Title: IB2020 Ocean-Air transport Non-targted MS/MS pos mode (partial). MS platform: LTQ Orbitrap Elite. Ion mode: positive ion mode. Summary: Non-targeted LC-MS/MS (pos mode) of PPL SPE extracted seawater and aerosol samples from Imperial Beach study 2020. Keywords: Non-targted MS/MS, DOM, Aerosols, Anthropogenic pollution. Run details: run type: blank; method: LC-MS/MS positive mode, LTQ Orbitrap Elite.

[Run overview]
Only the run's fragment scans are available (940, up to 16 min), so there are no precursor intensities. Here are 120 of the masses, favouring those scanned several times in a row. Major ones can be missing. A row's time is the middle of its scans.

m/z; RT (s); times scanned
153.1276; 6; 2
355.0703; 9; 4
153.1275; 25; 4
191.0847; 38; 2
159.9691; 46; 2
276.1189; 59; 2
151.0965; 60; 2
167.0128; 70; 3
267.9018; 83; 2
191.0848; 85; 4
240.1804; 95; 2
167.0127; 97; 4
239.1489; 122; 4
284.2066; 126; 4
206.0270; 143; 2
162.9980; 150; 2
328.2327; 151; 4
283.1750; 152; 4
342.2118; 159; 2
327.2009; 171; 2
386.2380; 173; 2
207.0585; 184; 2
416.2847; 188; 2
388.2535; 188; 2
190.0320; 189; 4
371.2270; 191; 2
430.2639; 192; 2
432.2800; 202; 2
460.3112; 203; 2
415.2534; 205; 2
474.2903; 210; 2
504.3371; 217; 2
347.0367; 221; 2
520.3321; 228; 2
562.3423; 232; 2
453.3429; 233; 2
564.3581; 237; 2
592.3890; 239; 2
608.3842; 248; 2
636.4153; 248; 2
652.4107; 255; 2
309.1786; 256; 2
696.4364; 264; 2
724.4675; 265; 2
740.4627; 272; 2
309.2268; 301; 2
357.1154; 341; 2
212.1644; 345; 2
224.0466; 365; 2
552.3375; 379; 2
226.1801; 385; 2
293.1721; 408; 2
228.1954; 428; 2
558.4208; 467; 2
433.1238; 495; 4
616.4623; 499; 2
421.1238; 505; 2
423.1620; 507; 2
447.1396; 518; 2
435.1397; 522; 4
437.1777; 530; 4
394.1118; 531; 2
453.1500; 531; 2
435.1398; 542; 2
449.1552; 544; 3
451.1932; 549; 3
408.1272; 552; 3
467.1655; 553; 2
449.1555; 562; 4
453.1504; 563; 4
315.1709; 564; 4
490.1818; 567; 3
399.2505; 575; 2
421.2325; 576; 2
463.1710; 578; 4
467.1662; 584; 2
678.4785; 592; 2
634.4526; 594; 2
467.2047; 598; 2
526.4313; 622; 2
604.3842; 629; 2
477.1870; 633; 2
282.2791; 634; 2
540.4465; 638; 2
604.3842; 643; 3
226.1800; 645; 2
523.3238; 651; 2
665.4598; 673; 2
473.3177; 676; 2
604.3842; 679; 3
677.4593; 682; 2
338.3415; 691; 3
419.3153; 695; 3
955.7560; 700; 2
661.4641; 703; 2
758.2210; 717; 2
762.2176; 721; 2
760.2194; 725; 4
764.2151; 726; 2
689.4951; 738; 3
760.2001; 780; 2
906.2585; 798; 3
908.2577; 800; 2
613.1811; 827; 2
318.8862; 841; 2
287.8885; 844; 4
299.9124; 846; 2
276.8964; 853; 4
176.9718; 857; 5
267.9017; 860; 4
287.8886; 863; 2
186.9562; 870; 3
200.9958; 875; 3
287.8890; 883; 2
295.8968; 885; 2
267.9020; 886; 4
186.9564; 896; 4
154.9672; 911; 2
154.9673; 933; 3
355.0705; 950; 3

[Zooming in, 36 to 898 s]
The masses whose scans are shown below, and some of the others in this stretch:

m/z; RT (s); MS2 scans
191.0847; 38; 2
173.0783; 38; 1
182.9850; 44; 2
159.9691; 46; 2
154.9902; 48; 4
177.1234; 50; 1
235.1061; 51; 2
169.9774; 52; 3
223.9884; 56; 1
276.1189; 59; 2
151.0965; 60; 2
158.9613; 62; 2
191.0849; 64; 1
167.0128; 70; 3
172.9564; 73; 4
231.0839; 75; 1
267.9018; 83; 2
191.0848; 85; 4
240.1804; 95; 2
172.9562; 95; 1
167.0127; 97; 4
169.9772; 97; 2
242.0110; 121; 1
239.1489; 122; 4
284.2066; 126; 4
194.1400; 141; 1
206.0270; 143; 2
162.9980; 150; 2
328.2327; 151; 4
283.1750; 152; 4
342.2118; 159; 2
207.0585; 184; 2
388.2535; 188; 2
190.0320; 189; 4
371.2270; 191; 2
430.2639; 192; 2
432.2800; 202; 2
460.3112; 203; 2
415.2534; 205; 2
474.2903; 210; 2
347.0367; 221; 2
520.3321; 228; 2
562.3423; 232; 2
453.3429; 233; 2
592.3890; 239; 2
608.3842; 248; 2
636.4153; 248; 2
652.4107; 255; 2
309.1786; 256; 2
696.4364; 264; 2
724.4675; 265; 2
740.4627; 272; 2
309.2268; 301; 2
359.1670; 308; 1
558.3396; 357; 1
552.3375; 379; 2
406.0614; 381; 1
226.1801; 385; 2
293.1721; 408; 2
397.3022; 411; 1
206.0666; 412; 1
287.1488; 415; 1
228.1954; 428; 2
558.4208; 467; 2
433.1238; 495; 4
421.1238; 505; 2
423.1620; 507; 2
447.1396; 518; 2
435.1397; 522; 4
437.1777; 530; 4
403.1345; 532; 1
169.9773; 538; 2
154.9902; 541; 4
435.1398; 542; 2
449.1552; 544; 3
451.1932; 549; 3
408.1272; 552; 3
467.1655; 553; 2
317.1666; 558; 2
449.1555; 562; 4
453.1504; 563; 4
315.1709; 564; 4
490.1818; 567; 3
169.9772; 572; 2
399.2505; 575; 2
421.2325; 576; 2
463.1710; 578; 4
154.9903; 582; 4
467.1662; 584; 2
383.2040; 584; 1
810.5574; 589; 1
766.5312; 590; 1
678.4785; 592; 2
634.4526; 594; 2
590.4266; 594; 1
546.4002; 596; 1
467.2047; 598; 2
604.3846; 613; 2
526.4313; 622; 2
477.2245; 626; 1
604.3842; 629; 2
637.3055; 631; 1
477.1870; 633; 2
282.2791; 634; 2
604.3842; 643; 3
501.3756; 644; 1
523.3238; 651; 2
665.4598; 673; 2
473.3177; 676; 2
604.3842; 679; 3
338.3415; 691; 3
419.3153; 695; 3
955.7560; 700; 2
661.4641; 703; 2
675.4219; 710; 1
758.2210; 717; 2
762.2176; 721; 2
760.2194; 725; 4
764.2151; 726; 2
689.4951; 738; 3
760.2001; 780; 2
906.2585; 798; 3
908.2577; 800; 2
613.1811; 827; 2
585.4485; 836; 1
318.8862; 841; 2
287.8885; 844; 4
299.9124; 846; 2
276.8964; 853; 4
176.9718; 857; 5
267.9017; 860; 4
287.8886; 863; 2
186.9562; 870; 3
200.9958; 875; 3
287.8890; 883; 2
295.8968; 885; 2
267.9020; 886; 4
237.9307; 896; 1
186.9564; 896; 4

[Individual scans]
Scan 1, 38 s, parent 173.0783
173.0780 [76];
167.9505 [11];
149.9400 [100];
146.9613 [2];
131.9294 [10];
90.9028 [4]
Ion formula probably C6H14NaO4+. Some main peaks are unassigned, so the spectrum may be mixed.

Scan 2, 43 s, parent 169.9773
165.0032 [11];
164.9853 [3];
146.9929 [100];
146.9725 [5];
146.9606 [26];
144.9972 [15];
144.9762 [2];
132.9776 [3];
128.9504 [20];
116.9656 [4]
Reads as inorganic or metal-containing ion. This scan alone may not settle the call. Estimated probability 0.78.

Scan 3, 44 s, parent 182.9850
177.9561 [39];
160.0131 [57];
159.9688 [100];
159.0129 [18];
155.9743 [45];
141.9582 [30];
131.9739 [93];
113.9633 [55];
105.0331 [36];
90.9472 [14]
Reads as inorganic or metal-containing ion. Estimated probability 0.80.

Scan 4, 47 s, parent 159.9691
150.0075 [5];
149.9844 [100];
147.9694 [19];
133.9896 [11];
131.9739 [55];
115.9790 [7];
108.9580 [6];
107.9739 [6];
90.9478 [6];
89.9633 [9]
Reads as inorganic or metal-containing ion. Estimated probability 0.80.

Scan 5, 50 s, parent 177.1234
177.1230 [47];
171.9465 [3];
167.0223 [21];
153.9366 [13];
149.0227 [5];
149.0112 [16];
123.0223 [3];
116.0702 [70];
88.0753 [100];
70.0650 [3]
Ion formula probably C7H17N2O3+. Another ion of the same compound would help confirm this. Estimated probability 0.76.

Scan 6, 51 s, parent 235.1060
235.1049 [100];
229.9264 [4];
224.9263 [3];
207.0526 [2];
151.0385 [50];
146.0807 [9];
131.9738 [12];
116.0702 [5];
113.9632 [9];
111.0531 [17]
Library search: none. No confident formula.

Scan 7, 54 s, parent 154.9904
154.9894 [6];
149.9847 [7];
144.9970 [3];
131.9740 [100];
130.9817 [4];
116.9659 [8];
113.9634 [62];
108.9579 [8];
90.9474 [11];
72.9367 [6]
Reads as inorganic or metal-containing ion. Estimated probability 0.80.

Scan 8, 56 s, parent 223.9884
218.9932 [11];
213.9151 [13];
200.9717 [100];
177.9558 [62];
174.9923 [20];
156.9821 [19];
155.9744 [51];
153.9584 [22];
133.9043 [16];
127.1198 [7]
Reads as inorganic or metal-containing ion. Estimated probability 0.80.

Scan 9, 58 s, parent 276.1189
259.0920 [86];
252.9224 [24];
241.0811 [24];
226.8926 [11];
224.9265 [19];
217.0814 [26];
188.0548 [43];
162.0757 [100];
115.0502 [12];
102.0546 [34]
Ion formula probably C10H18N3O6+. Estimated probability 0.58.

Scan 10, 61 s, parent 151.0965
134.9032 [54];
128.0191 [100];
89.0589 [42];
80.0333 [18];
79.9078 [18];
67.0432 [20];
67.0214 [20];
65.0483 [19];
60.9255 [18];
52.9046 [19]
Ion C6H15O4+, likely [M+H]+ of C6H14O4; structure open.

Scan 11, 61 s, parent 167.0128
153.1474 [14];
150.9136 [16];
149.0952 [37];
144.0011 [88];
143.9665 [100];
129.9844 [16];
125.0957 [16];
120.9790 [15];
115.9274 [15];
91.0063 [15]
Reads as inorganic or metal-containing ion. This scan alone may not settle the call. Estimated probability 0.78.

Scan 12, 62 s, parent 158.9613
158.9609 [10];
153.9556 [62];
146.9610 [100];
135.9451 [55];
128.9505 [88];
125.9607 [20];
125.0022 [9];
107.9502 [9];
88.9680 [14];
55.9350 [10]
Reads as salt cluster ion. Estimated probability 0.80.

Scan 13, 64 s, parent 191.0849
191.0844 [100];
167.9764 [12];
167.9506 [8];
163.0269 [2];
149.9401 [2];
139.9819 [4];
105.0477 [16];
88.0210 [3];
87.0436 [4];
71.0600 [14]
Ion C7H15N2O2S+, likely [M+H]+ of C7H14N2O2S; structure open. Estimated probability 0.83. Likely class: Carboxylic acids and derivatives. This scan alone may not settle the call.
Structure candidates for C7H14N2O2S [M+H]+, most likely first: S-[2-(3-aminopropanoylamino)ethyl] ethanethioate, CC(=O)SCCNC(=O)CCN (0.34); CC(=O)NCCC(=O)SCCN (in silico) (0.03); other (0.63)

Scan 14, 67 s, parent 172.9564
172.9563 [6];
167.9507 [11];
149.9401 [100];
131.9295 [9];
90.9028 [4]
Reads as inorganic or metal-containing ion. Estimated probability 0.80.

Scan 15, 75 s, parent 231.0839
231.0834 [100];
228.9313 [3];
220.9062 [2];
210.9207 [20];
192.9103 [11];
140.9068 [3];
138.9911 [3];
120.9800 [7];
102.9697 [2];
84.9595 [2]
Reads as inorganic or metal-containing ion. Estimated probability 0.80.

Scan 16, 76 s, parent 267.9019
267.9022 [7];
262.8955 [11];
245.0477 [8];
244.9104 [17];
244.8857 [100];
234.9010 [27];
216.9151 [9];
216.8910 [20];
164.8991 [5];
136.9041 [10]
Reads as inorganic or metal-containing ion. Estimated probability 0.80.

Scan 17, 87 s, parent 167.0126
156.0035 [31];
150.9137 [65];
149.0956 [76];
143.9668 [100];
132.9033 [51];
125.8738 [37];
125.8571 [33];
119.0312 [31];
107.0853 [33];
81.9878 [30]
Reads as inorganic or metal-containing ion. This scan alone may not settle the call. Estimated probability 0.70.

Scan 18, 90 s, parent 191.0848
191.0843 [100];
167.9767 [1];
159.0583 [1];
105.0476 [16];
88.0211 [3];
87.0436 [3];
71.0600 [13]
Assigned product ions: 105.0476 C3H9N2S+, 88.0211 C3H6NS+, 87.0436 C4H7O2+, 71.0600 C3H7N2+. Ion C7H15N2O2S+, likely [M+H]+ of C7H14N2O2S; structure open. Estimated probability 0.78.

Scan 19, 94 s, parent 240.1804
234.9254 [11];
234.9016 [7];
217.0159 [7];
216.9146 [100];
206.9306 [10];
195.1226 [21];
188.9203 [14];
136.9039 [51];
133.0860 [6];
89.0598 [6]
Ion formula C10H26NO5+; adduct and structure open. This scan alone may not settle the call. Some main peaks are unassigned, so the spectrum may be mixed.

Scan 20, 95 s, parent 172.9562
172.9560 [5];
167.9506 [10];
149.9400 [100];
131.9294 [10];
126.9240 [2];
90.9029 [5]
Reads as inorganic or metal-containing ion. Estimated probability 0.80.

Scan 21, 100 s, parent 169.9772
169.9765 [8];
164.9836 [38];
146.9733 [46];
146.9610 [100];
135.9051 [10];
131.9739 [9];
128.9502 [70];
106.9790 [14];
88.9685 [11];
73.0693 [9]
Reads as inorganic or metal-containing ion. Estimated probability 0.80.

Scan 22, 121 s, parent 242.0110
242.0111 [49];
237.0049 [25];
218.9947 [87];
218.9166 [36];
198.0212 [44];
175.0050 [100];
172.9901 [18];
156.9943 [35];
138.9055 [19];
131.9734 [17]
Probably not a sample metabolite as such: iron adduct ion, FeC8H12NO4+. Estimated probability 0.91.

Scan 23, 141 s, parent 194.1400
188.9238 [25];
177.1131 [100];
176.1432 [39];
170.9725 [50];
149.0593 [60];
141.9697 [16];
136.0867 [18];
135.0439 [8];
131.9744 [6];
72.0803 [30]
Ion formula probably C9H16N5+.

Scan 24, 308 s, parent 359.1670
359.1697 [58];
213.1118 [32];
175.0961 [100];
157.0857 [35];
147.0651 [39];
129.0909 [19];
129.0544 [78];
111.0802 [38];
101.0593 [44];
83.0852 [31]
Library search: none. No confident formula.

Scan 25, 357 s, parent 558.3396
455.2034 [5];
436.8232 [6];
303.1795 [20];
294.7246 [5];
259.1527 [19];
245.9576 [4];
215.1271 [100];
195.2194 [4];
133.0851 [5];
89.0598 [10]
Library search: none. Tentative formulas, best first: C30H49NNaO7+ 0.33.

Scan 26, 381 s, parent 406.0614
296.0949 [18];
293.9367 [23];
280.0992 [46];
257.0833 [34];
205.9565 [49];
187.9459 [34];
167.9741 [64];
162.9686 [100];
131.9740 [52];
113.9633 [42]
Reads as inorganic or metal-containing ion. Estimated probability 0.80.

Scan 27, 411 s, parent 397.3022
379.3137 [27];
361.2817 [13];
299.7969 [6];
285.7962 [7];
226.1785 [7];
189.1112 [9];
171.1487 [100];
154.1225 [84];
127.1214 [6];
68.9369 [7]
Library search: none. No confident formula.

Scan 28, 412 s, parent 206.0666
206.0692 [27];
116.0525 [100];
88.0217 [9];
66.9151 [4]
Peaks explained: 116.0525 C5H10NS+, 88.0217 C3H6NS+. Ion C8H16NOS2+, likely [M+H]+ of C8H15NOS2; structure open. Estimated probability 0.89.

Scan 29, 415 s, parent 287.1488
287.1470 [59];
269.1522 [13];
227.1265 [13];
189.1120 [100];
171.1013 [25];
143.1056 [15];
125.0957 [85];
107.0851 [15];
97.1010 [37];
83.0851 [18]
Ion formula probably C14H23O6+. Estimated probability 0.71.

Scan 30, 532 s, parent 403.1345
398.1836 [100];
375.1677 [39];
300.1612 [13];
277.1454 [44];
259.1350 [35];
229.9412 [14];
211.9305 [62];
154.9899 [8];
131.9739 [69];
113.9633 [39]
Probably not a sample metabolite as such: iron adduct ion, FeC16H31N2O4S+. Estimated probability 0.68.

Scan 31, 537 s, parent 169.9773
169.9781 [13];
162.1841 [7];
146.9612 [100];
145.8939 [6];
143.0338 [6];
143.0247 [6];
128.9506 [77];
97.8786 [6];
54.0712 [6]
Reads as inorganic or metal-containing ion. This scan alone may not settle the call. Estimated probability 0.78.

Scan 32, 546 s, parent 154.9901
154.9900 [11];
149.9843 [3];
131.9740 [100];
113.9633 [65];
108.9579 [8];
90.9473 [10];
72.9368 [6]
Reads as inorganic or metal-containing ion. Estimated probability 0.80.

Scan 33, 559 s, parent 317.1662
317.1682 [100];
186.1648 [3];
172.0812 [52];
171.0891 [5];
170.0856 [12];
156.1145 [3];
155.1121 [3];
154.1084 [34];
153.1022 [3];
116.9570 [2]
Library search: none. No confident formula.

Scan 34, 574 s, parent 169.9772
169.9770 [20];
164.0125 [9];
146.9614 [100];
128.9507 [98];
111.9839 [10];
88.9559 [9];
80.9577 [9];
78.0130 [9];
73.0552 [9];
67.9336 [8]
Reads as inorganic or metal-containing ion. This scan alone may not settle the call. Estimated probability 0.78.

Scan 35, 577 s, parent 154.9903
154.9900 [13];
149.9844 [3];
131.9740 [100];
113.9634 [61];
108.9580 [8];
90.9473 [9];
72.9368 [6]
Reads as inorganic or metal-containing ion. Estimated probability 0.80.

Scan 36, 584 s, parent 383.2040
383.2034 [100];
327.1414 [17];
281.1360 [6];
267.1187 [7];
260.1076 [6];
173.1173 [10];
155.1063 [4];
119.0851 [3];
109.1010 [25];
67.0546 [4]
Assigned product ions: 327.1414 C14H24NaO7+, 173.1173 C9H17O3+, 109.1010 C8H13+. [M+Na]+ of C18H32O7; best candidate, uncertain: Tributyl citrate, CCCCOC(=O)CC(O)(CC(=O)OCCCC)C(=O)OCCCC. Estimated probability 0.67.
Structure candidates for C18H32O7 [M+Na]+, most likely first: Tributyl citrate, CCCCOC(=O)CC(O)(CC(=O)OCCCC)C(=O)OCCCC (0.67); tris(2-methylpropyl) 2-hydroxypropane-1,2,3-tricarboxylate, CC(C)COC(=O)CC(O)(CC(=O)OCC(C)C)C(=O)OCC(C)C (0.06); other (0.27)

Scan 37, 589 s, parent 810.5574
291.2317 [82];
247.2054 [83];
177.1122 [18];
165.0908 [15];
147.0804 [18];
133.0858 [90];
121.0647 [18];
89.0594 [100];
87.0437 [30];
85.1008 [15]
Assigned product ions: 291.2317 C19H31O2+, 247.2054 C17H27O+, 133.0858 C6H13O3+, 89.0594 C4H9O2+. [M+NH4]+ of C41H76O14; a weak lead is CCCCCCCCCc1ccc(OCCOCCOCCOCCOCCOCCOCCOCCOCCOCCOCCOCCOCCO)cc1 or something close to it. Estimated probability 0.52. Likely class: Phenol ethers.
Structure candidates for C41H76O14 [M+NH4]+, most likely first: CCCCCCCCCc1ccc(OCCOCCOCCOCCOCCOCCOCCOCCOCCOCCOCCOCCOCCO)cc1 (0.38); CCC(C)CCC(CC)c1ccc(OCCOCCOCCOCCOCCOCCOCCOCCOCCOCCOCCOCCOCCO)cc1 (0.06); CCCCCCC(C)(C)c1ccc(OCCOCCOCCOCCOCCOCCOCCOCCOCCOCCOCCOCCOCCO)cc1 (0.05); CCCCCC(C)(CC)c1ccc(OCCOCCOCCOCCOCCOCCOCCOCCOCCOCCOCCOCCOCCO)cc1 (0.04); other (0.47)

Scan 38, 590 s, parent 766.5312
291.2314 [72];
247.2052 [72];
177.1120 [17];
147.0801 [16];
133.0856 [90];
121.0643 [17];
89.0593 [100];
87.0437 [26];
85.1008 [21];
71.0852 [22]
[M+NH4]+ of C39H72O13; a weak lead is CCCCCCCCCc1ccc(OCCOCCOCCOCCOCCOCCOCCOCCOCCOCCOCCOCCO)cc1 or something close to it. Estimated probability 0.52.
Structure candidates for C39H72O13 [M+NH4]+, most likely first: CCCCCCCCCc1ccc(OCCOCCOCCOCCOCCOCCOCCOCCOCCOCCOCCOCCO)cc1 (0.33); CCCCCCC(C)(C)c1ccc(OCCOCCOCCOCCOCCOCCOCCOCCOCCOCCOCCOCCO)cc1 (0.04); other (0.63)

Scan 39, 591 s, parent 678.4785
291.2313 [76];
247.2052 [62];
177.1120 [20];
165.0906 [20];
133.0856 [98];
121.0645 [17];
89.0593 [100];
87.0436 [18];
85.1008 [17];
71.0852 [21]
Fragments: 291.2313 C19H31O2+, 247.2052 C17H27O+, 165.0906 C10H13O2+, 133.0856 C6H13O3+, 89.0593 C4H9O2+, 71.0852 C5H11+. [M+NH4]+ of C35H64O11; a weak lead is CCCCCCCCCc1ccc(OCCOCCOCCOCCOCCOCCOCCOCCOCCOCCO)cc1 or something close to it. Estimated probability 0.52.
Structure candidates for C35H64O11 [M+NH4]+, most likely first: CCCCCCCCCc1ccc(OCCOCCOCCOCCOCCOCCOCCOCCOCCOCCO)cc1 (0.18); CCCCCCC(C)(C)c1ccc(OCCOCCOCCOCCOCCOCCOCCOCCOCCOCCO)cc1 (0.14); CC(C)CC(C)CC(C)c1ccc(OCCOCCOCCOCCOCCOCCOCCOCCOCCOCCO)cc1 (0.06); other (0.62)

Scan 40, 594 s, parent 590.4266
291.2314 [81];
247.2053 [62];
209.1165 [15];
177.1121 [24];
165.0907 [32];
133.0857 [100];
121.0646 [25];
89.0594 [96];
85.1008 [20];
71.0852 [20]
Fragments: 291.2314 C19H31O2+, 247.2053 C17H27O+. [M+NH4]+ of C31H56O9; a weak lead is CCCCCCCCCc1ccc(OCCOCCOCCOCCOCCOCCOCCOCCO)cc1 or something close to it. Estimated probability 0.52. Likely class: Phenol ethers.
Structure candidates for C31H56O9 [M+NH4]+, most likely first: CCCCCCCCCc1ccc(OCCOCCOCCOCCOCCOCCOCCOCCO)cc1 (0.30); CCCCCCC(C)(C)c1ccc(OCCOCCOCCOCCOCCOCCOCCOCCO)cc1 (0.20); other (0.50)

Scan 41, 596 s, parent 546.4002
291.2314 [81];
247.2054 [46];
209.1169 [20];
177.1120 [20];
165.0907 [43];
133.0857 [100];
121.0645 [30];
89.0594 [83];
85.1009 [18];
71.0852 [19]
[M+NH4]+ of C29H52O8; a weak lead is CCCCCCCCCc1ccc(OCCOCCOCCOCCOCCOCCOCCO)cc1 or something close to it. Estimated probability 0.52.
Structure candidates for C29H52O8 [M+NH4]+, most likely first: CCCCCCCCCc1ccc(OCCOCCOCCOCCOCCOCCOCCO)cc1 (0.22); CCCCCCC(C)(C)c1ccc(OCCOCCOCCOCCOCCOCCOCCO)cc1 (0.18); other (0.60)

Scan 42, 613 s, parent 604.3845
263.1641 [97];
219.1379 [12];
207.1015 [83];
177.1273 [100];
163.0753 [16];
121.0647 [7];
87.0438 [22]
[M+NH4]+ of C34H50O8, probably Cc1cc(CCC(=O)OCCOCCOCCOC(=O)CCc2cc(C)c(O)c(C(C)(C)C)c2)cc(C(C)(C)C)c1O. Estimated probability 0.85. Likely class: Benzene and substituted derivatives.
Structure candidates for C34H50O8 [M+NH4]+, most likely first: Cc1cc(CCC(=O)OCCOCCOCCOC(=O)CCc2cc(C)c(O)c(C(C)(C)C)c2)cc(C(C)(C)C)c1O (0.85); other (0.15)

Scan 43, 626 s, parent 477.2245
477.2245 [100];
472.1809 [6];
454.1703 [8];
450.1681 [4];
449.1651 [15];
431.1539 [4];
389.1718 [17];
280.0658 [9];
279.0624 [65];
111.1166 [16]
Ion C27H34NaO6+, likely [M+Na]+ of C27H34O6; structure open. This scan alone may not settle the call. Estimated probability 0.81.
Structure candidates for C27H34O6 [M+Na]+, most likely first: CC(C)C(=O)OCC(C)(C)C(OC(=O)c1ccccc1C(=O)OCc1ccccc1)C(C)C (0.40); CCCC(=O)OCC(C)(C)C(OC(=O)c1ccccc1C(=O)OCc1ccccc1)C(C)C (0.05); CC(C)C(=O)OC(C)(C)CC(C)(C)COC(=O)c1ccccc1C(=O)OCc1ccccc1 (0.04); CCC(OC(=O)c1ccccc1C(=O)OCc1ccccc1)C(C)C(C)(C)OC(=O)C(C)C (0.03); other (0.48)

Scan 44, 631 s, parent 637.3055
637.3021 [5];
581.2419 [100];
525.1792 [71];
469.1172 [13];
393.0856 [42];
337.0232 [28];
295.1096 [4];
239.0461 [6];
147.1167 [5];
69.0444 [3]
[M+H]+ of C33H50O8P2; best candidate, uncertain: CC(C)(C)c1ccc(OP2(=O)OCC3(CO2)COP(=O)(Oc2ccc(C(C)(C)C)cc2C(C)(C)C)OC3)c(C(C)(C)C)c1. This scan alone may not settle the call. Estimated probability 0.60.
Structure candidates for C33H50O8P2 [M+H]+, most likely first: CC(C)(C)c1ccc(OP2(=O)OCC3(CO2)COP(=O)(Oc2ccc(C(C)(C)C)cc2C(C)(C)C)OC3)c(C(C)(C)C)c1 (0.60); other (0.40)

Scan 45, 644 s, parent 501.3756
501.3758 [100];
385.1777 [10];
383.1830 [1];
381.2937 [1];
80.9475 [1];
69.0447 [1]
Ion formula probably C26H54NaO7+. Another ion of the same compound would help confirm this.

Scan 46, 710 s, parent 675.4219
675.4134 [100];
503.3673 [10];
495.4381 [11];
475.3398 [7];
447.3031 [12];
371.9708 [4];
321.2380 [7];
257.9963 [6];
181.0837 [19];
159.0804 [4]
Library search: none. No confident formula.

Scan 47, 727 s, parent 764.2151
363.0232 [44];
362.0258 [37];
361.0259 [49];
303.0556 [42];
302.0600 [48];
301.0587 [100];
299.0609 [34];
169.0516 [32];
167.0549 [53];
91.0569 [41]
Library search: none. No confident formula.

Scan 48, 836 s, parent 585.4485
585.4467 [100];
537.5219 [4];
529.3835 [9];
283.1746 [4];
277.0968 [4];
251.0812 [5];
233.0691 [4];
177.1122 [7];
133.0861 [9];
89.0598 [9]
Ion formula probably C35H62NaO5+. Another ion of the same compound would help confirm this.

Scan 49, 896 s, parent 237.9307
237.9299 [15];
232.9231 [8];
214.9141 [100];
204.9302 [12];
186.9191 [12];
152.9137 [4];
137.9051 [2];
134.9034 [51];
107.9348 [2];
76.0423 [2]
Reads as inorganic or metal-containing ion. Estimated probability 0.80.

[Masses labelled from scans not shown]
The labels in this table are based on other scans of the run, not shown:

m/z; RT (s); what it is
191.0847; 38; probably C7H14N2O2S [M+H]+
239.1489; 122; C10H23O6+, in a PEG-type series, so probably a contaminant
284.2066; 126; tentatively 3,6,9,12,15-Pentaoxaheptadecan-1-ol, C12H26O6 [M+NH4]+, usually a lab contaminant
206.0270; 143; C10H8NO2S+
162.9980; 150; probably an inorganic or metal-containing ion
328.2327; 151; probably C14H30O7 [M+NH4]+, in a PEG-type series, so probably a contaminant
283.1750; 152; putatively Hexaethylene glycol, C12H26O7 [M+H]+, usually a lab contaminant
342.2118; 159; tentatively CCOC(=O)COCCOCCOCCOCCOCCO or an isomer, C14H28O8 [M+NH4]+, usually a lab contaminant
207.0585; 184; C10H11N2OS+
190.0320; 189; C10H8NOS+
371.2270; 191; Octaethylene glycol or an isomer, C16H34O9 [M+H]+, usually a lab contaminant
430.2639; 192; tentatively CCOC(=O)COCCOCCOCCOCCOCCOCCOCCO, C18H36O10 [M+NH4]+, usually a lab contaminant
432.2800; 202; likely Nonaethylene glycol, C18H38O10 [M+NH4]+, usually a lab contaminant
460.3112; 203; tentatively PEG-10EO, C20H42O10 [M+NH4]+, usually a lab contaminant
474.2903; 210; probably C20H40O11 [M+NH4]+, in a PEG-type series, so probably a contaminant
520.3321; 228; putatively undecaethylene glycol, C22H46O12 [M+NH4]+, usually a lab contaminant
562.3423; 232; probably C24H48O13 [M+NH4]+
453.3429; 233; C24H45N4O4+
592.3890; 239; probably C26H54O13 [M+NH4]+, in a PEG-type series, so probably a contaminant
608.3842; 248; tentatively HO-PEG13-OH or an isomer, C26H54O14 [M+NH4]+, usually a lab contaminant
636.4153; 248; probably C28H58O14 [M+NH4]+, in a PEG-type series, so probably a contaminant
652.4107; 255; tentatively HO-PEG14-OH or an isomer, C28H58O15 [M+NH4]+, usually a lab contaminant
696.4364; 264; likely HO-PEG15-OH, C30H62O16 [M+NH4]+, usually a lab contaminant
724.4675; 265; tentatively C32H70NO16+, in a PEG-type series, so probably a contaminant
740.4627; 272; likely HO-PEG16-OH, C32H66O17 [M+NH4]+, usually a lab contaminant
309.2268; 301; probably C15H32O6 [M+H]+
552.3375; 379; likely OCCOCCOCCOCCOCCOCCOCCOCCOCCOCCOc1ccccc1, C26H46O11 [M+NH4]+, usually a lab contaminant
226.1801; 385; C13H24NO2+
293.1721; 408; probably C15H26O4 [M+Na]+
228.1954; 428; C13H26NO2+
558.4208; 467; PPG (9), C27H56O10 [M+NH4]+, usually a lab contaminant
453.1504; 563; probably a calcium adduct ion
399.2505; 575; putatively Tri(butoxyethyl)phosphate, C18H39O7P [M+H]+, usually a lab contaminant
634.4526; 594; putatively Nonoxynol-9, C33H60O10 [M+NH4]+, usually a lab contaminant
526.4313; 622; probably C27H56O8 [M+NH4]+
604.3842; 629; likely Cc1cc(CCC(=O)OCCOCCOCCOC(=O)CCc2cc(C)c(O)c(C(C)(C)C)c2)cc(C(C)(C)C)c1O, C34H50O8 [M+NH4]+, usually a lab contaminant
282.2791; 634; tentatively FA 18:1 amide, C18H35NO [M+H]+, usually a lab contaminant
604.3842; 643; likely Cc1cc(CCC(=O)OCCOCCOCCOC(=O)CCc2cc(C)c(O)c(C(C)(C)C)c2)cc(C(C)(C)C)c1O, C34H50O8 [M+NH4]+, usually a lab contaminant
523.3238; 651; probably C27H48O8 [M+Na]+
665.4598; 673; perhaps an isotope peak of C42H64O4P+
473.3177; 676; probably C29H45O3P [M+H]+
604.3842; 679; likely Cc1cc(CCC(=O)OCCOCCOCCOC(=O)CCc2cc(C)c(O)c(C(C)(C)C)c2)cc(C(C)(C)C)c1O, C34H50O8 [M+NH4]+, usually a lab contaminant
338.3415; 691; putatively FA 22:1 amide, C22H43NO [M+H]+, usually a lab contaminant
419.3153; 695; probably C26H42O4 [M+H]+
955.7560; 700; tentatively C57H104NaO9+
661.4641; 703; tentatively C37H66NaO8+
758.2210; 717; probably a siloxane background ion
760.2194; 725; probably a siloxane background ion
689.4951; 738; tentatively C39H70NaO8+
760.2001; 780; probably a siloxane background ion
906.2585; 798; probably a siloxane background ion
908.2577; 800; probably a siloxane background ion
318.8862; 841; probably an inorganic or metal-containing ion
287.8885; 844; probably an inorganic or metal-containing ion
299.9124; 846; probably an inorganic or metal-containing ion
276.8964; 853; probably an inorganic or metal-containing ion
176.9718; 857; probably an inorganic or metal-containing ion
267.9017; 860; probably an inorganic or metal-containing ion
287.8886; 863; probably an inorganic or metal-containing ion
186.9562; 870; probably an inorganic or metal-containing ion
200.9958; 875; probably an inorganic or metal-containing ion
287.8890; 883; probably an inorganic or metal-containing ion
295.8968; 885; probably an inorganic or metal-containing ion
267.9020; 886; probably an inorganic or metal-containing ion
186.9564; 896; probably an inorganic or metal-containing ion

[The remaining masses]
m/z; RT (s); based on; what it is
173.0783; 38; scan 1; tentatively C6H14NaO4+ (the spectrum may be mixed)
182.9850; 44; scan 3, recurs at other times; probably an inorganic or metal-containing ion (perhaps background, or a peak's tail)
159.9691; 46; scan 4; probably an inorganic or metal-containing ion
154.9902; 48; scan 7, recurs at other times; probably an inorganic or metal-containing ion (perhaps background, or a peak's tail)
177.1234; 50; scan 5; tentatively C7H17N2O3+
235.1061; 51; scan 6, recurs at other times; not assigned (perhaps background, or a peak's tail)
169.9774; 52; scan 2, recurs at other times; probably an inorganic or metal-containing ion (perhaps background, or a peak's tail)
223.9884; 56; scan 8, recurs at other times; probably an inorganic or metal-containing ion (perhaps background, or a peak's tail)
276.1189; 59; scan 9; tentatively C10H18N3O6+
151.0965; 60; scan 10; probably C6H14O4 [M+H]+
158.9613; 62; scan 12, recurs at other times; probably a salt cluster ion (perhaps background, or a peak's tail)
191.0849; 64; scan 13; probably C7H14N2O2S [M+H]+
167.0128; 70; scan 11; probably an inorganic or metal-containing ion
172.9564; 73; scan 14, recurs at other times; probably an inorganic or metal-containing ion (perhaps background, or a peak's tail)
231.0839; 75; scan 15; probably an inorganic or metal-containing ion
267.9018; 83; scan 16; probably an inorganic or metal-containing ion
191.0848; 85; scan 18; probably C7H14N2O2S [M+H]+
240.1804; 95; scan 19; probably C10H26NO5+ (the spectrum may be mixed), in a PEG-type series, so probably a contaminant
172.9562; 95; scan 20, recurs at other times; probably an inorganic or metal-containing ion (perhaps background, or a peak's tail)
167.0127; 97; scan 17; probably an inorganic or metal-containing ion
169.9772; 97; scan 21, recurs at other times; probably an inorganic or metal-containing ion (perhaps background, or a peak's tail)
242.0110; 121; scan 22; probably an iron adduct ion
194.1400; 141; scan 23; tentatively C9H16N5+
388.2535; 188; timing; probably [M+NH4]+ of the molecule that gives 371.2270 (Octaethylene glycol or an isomer), usually a lab contaminant
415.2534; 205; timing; probably [M+H]+ of the molecule that gives 432.2800 (likely Nonaethylene glycol), usually a lab contaminant
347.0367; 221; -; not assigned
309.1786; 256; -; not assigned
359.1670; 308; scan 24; not assigned
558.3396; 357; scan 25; not assigned
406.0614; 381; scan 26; probably an inorganic or metal-containing ion
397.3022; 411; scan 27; not assigned
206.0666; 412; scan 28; probably C8H15NOS2 [M+H]+
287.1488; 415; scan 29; tentatively C14H23O6+
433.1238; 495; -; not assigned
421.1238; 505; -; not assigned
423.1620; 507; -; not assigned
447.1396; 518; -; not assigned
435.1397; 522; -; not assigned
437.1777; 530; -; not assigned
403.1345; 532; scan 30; probably an iron adduct ion
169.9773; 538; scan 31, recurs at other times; probably an inorganic or metal-containing ion (perhaps background, or a peak's tail)
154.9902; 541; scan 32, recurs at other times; probably an inorganic or metal-containing ion (perhaps background, or a peak's tail)
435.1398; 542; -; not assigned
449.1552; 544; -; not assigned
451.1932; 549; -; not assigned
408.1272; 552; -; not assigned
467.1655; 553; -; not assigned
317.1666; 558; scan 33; not assigned
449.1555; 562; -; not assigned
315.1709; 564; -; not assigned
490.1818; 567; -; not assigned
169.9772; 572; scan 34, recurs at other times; probably an inorganic or metal-containing ion (perhaps background, or a peak's tail)
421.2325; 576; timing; probably [M+Na]+ of the molecule that gives 399.2505 (putatively Tri(butoxyethyl)phosphate), usually a lab contaminant
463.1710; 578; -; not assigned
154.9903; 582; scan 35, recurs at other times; probably an inorganic or metal-containing ion (perhaps background, or a peak's tail)
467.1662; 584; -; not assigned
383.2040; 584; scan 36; tentatively Tributyl citrate, C18H32O7 [M+Na]+, usually a lab contaminant
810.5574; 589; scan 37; tentatively CCCCCCCCCc1ccc(OCCOCCOCCOCCOCCOCCOCCOCCOCCOCCOCCOCCOCCO)cc1 or an isomer, C41H76O14 [M+NH4]+, usually a lab contaminant
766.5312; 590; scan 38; tentatively CCCCCCCCCc1ccc(OCCOCCOCCOCCOCCOCCOCCOCCOCCOCCOCCOCCO)cc1 or an isomer, C39H72O13 [M+NH4]+, usually a lab contaminant
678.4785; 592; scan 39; tentatively CCCCCCCCCc1ccc(OCCOCCOCCOCCOCCOCCOCCOCCOCCOCCO)cc1 or an isomer, C35H64O11 [M+NH4]+, usually a lab contaminant
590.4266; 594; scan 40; tentatively CCCCCCCCCc1ccc(OCCOCCOCCOCCOCCOCCOCCOCCO)cc1 or an isomer, C31H56O9 [M+NH4]+, usually a lab contaminant
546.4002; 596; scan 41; tentatively CCCCCCCCCc1ccc(OCCOCCOCCOCCOCCOCCOCCO)cc1 or an isomer, C29H52O8 [M+NH4]+, usually a lab contaminant
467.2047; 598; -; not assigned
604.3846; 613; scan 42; likely Cc1cc(CCC(=O)OCCOCCOCCOC(=O)CCc2cc(C)c(O)c(C(C)(C)C)c2)cc(C(C)(C)C)c1O, C34H50O8 [M+NH4]+, usually a lab contaminant
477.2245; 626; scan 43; probably C27H34O6 [M+Na]+
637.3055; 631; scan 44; tentatively CC(C)(C)c1ccc(OP2(=O)OCC3(CO2)COP(=O)(Oc2ccc(C(C)(C)C)cc2C(C)(C)C)OC3)c(C(C)(C)C)c1, C33H50O8P2 [M+H]+, usually a lab contaminant
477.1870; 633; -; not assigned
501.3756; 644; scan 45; tentatively C26H54NaO7+
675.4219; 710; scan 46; not assigned
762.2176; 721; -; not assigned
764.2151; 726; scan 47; not assigned
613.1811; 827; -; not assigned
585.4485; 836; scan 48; tentatively C35H62NaO5+
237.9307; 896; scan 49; probably an inorganic or metal-containing ion

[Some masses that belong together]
- At 191 s, 2 masses probably come from one molecule, Octaethylene glycol or an isomer (C16H34O9), usually a lab contaminant: 371.2270 [M+H]+ and 388.2535 [M+NH4]+.
- At 202 s, 2 masses probably come from one molecule, likely Nonaethylene glycol (C18H38O10), usually a lab contaminant: 432.2800 [M+NH4]+ and 415.2534 [M+H]+.
- At 575 s, 2 masses probably come from one molecule, putatively Tri(butoxyethyl)phosphate (C18H39O7P), usually a lab contaminant: 399.2505 [M+H]+ and 421.2325 [M+Na]+.